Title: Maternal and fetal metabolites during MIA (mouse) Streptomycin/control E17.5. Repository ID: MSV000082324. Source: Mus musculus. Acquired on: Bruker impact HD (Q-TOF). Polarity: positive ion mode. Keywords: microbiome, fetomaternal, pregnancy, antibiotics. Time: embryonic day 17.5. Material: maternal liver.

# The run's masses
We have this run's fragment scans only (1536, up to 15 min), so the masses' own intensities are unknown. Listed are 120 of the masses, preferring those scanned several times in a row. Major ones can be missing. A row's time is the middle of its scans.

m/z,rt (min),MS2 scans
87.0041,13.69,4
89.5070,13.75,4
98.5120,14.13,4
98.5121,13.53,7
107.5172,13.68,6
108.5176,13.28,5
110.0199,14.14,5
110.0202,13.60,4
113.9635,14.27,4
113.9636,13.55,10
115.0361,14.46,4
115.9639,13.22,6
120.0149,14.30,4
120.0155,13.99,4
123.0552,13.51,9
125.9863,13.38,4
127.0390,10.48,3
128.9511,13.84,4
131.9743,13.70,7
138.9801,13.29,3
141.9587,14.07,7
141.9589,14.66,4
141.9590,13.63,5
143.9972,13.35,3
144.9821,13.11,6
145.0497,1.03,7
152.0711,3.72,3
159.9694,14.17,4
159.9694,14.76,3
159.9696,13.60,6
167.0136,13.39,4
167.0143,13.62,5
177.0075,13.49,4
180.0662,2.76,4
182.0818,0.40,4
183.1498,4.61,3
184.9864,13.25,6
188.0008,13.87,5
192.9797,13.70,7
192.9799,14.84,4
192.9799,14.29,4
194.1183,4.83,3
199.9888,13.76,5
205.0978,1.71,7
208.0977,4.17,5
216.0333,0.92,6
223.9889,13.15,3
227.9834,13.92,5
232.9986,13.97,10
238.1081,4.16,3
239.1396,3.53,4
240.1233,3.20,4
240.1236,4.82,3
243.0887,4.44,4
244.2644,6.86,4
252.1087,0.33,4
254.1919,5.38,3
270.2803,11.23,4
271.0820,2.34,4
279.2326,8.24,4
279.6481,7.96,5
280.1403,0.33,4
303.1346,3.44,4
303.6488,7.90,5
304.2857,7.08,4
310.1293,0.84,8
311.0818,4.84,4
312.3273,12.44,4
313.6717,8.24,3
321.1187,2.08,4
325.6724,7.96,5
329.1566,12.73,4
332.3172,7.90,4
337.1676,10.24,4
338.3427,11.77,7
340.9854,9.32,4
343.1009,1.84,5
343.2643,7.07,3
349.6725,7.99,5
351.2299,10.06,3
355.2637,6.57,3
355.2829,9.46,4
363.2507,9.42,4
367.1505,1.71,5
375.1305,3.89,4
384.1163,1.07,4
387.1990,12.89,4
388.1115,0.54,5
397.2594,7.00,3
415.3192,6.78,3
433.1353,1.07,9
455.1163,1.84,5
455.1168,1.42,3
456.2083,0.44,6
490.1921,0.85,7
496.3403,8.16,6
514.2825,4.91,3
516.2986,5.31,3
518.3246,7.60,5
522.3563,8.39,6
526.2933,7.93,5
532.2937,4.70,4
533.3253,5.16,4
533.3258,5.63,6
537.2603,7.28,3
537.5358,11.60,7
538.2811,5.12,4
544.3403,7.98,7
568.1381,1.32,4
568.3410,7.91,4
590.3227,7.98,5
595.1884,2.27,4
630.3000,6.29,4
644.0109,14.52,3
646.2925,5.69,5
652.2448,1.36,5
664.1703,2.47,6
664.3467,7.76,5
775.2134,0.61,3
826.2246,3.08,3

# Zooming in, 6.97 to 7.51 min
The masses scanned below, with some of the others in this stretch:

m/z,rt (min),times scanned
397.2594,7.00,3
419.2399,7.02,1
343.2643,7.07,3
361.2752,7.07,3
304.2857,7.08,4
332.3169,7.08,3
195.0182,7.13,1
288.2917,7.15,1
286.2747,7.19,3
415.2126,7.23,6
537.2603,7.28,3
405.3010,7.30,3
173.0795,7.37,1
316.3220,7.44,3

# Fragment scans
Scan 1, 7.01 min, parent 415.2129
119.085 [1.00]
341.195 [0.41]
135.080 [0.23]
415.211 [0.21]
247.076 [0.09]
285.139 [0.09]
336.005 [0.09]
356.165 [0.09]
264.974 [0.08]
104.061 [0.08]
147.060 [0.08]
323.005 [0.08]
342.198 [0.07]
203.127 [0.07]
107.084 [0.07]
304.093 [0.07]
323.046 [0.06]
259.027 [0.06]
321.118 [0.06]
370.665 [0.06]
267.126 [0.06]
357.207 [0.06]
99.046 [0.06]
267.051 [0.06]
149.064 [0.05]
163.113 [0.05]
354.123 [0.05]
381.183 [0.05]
Tentative composition C24H31O6+. This scan alone may not settle the call.
Peaks:
- m/z 99.046 C5H7O2+
- m/z 119.085 C9H11+
- m/z 135.080 C9H11O+
- m/z 163.113 C11H15O+
- m/z 203.127 C10H19O4+
- m/z 357.207 C22H29O4+
- m/z 415.211 C24H31O6+ (precursor)

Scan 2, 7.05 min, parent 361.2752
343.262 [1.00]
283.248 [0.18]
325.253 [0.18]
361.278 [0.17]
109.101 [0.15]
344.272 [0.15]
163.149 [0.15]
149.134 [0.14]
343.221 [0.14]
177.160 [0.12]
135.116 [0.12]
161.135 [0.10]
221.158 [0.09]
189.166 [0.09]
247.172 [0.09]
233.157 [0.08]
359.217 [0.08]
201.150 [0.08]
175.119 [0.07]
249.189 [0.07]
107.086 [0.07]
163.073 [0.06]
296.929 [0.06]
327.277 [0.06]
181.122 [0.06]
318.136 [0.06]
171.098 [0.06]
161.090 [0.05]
The ion is C23H37O3+.
Peaks:
- m/z 107.086 C8H11+
- m/z 109.101 C8H13+
- m/z 135.116 C10H15+
- m/z 149.134 C11H17+
- m/z 163.149 C12H19+
- m/z 181.122 C11H17O2+
- m/z 201.150 C11H21O3+
- m/z 325.253 C23H33O+
- m/z 343.262 C23H35O2+
- m/z 361.278 C23H37O3+ (precursor)

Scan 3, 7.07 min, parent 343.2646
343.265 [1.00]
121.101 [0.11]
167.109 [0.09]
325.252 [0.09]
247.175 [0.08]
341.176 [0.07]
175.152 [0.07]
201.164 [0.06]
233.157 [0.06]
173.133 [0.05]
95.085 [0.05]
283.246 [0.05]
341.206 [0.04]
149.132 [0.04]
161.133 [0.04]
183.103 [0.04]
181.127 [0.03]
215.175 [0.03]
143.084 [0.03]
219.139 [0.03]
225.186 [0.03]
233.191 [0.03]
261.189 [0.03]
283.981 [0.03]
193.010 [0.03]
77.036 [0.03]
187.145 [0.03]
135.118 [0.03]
The ion is C23H35O2+.

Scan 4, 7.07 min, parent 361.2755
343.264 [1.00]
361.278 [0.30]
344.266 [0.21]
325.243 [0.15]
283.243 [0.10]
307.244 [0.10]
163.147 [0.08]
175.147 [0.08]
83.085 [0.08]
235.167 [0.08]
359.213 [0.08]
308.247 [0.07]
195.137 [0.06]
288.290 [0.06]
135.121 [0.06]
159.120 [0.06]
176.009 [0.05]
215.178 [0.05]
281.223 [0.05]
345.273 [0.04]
Likely formula C23H36O3 ([M+H]+, ion C23H37O3+).
Peaks:
- m/z 83.085 C6H11+
- m/z 163.147 C12H19+
- m/z 215.178 C16H23+
- m/z 283.243 C21H31+
- m/z 307.244 C23H31+
- m/z 343.264 C23H35O2+
- m/z 361.278 C23H37O3+ (precursor)

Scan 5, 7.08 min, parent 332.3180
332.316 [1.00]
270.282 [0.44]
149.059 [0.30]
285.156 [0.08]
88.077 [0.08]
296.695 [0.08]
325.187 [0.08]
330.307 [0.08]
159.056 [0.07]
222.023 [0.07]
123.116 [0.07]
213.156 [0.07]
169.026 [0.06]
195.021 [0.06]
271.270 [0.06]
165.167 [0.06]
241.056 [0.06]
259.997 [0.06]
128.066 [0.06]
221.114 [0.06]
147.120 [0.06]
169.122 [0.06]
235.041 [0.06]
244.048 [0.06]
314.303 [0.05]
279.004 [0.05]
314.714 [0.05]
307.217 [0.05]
The ion is C19H42NO3+. This scan alone may not settle the call.

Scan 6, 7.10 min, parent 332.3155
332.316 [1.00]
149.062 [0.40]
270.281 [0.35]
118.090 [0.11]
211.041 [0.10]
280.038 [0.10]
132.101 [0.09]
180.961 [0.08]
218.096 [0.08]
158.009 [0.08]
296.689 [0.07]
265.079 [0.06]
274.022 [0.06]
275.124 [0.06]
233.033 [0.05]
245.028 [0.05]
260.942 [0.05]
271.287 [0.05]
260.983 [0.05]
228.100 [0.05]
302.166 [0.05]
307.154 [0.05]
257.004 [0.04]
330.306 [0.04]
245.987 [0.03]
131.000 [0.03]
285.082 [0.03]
The ion is C19H42NO3+. This scan alone may not settle the call.

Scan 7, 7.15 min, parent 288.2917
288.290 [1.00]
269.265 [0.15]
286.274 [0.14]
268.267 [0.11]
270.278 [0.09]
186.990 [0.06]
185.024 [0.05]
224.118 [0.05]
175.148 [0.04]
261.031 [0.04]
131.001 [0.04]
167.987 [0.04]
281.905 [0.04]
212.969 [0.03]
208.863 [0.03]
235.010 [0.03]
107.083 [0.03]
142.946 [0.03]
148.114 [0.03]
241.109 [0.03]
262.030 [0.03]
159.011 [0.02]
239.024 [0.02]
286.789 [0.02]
Tentative composition C17H38NO2+. This scan alone may not settle the call.

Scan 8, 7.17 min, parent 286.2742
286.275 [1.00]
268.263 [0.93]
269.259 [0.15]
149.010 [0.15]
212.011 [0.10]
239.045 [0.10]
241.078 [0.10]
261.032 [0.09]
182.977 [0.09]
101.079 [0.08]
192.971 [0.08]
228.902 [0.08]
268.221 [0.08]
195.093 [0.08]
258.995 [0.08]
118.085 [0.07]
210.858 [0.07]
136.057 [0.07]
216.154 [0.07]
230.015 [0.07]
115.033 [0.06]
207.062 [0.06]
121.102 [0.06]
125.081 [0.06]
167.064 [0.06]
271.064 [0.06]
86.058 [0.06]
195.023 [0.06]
Likely formula C17H35NO2 ([M+H]+, ion C17H36NO2+).
Peaks:
- m/z 121.102 C9H13+
- m/z 268.263 C17H34NO+
- m/z 286.275 C17H36NO2+ (precursor)

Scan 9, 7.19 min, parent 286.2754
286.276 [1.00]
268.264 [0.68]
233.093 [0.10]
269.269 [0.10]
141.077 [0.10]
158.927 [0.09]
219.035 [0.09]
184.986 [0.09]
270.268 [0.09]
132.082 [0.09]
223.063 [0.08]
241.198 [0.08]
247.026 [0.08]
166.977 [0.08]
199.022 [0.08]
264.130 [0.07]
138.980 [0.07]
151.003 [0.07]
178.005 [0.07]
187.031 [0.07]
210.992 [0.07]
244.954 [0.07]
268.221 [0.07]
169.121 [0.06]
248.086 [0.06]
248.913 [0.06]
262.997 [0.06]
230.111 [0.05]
Likely formula C17H35NO2 ([M+H]+, ion C17H36NO2+).

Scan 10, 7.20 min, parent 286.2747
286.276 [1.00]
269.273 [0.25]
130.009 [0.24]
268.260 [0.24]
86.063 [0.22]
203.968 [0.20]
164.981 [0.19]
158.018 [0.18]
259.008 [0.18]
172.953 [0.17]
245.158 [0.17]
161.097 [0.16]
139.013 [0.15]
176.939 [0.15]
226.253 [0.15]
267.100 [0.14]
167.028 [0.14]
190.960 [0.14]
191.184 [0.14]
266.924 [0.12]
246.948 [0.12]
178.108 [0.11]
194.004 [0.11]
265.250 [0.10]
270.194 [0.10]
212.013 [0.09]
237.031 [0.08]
The ion is C17H36NO2+. Some main peaks are unassigned, so the spectrum may be mixed.

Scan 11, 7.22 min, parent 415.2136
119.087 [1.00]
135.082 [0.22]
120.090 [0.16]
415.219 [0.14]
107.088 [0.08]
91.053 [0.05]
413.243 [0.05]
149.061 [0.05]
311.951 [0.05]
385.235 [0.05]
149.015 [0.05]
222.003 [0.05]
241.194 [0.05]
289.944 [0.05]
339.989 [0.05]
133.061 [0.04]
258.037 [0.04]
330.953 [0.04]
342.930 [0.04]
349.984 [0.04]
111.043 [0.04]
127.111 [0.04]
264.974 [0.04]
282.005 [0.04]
Tentative composition C24H31O6+.
Peaks:
- m/z 111.043 C6H7O2+
- m/z 119.087 C9H11+
- m/z 127.111 C8H15O+
- m/z 135.082 C9H11O+
- m/z 149.061 C9H9O2+
- m/z 241.194 C18H25+

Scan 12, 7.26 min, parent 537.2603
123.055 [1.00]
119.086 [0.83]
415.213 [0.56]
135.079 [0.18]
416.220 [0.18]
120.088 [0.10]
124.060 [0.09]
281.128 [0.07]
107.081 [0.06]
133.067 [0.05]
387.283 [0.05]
Fragments with one fitting formula: 119.086 C9H11+, 107.081 C3H11N2O2+. No confident formula. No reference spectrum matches.

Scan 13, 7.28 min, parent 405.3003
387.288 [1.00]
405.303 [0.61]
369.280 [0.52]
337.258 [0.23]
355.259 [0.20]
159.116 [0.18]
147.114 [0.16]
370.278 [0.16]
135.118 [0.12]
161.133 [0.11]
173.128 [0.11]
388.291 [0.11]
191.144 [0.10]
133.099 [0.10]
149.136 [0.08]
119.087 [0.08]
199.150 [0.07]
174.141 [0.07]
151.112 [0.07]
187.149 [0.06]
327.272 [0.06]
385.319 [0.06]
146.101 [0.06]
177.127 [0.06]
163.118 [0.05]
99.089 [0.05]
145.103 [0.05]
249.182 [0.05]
Likely formula C25H40O4 ([M+H]+, ion C25H41O4+).
Peaks:
- m/z 135.118 C10H15+
- m/z 151.112 C10H15O+
- m/z 159.116 C12H15+
- m/z 161.133 C12H17+
- m/z 177.127 C12H17O+
- m/z 187.149 C14H19+
- m/z 191.144 C13H19O+
- m/z 199.150 C15H19+
- m/z 327.272 C23H35O+
- m/z 369.280 C25H37O2+
- m/z 387.288 C25H39O3+
- m/z 405.303 C25H41O4+ (precursor)

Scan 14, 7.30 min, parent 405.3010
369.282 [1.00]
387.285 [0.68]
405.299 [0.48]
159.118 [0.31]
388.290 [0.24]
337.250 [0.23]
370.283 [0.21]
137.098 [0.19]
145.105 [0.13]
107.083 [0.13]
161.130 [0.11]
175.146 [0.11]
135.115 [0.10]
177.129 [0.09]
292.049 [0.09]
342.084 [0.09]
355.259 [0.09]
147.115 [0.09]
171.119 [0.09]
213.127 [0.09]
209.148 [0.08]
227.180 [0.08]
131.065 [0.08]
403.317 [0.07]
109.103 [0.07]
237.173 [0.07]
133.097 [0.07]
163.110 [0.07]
Likely formula C25H40O4 ([M+H]+, ion C25H41O4+).

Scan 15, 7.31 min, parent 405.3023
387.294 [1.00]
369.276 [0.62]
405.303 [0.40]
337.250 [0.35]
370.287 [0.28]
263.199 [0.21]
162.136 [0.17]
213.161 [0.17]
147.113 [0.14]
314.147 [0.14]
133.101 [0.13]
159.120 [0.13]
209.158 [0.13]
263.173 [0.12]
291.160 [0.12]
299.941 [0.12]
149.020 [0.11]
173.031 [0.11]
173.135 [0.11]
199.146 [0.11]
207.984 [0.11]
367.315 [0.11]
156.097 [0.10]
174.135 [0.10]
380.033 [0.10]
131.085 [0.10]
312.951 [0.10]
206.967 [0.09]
The ion is C25H41O4+. This scan alone may not settle the call.

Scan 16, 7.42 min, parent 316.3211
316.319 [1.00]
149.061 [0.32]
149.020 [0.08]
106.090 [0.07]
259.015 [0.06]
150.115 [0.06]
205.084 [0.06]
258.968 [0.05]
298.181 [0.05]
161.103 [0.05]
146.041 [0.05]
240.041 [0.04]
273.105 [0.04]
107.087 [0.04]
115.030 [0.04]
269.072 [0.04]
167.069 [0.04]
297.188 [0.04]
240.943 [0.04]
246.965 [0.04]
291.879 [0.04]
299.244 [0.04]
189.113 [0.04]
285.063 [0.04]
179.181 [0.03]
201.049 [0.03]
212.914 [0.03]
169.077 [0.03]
Tentative composition C19H42NO2+.

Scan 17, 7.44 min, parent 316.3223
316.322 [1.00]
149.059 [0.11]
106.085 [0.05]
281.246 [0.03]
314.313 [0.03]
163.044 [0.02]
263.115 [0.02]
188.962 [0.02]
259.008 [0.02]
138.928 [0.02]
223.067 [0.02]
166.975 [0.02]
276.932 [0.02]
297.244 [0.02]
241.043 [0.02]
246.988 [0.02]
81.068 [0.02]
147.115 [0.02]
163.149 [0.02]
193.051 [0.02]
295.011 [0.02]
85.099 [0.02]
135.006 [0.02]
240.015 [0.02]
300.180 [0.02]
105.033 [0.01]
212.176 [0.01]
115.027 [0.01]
Tentative composition C19H42NO2+. This scan alone may not settle the call.

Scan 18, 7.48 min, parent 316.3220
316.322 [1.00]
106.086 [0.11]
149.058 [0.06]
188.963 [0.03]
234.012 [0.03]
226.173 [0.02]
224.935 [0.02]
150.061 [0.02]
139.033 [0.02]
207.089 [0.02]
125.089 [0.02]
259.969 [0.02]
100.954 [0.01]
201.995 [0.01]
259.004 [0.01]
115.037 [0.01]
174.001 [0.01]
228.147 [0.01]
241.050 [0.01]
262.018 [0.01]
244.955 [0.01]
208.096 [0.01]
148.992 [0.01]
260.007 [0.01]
Tentative composition C19H42NO2+. This scan alone may not settle the call.

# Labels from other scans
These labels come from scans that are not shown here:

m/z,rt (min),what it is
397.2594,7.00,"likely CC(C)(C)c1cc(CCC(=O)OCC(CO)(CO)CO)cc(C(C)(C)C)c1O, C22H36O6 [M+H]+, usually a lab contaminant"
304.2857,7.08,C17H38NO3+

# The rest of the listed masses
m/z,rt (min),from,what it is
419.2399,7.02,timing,"probably [M+Na]+ of the molecule that gives 397.2594 (C22H36O6), usually a lab contaminant"
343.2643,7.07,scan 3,probably C23H35O2+
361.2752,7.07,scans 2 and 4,probably C23H36O3 [M+H]+
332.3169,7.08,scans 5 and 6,probably C19H42NO3+
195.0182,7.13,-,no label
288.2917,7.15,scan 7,tentatively C17H38NO2+
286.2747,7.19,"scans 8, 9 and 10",probably C17H35NO2 [M+H]+
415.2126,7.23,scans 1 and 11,tentatively C24H31O6+
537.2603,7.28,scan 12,no label
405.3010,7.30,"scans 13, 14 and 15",probably C25H40O4 [M+H]+
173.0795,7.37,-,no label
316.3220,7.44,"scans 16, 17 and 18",tentatively C19H42NO2+

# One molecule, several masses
- At 7.00 min, 2 masses probably come from one molecule, likely CC(C)(C)c1cc(CCC(=O)OCC(CO)(CO)CO)cc(C(C)(C)C)c1O (C22H36O6), usually a lab contaminant: 397.2594 [M+H]+ and 419.2399 [M+Na]+.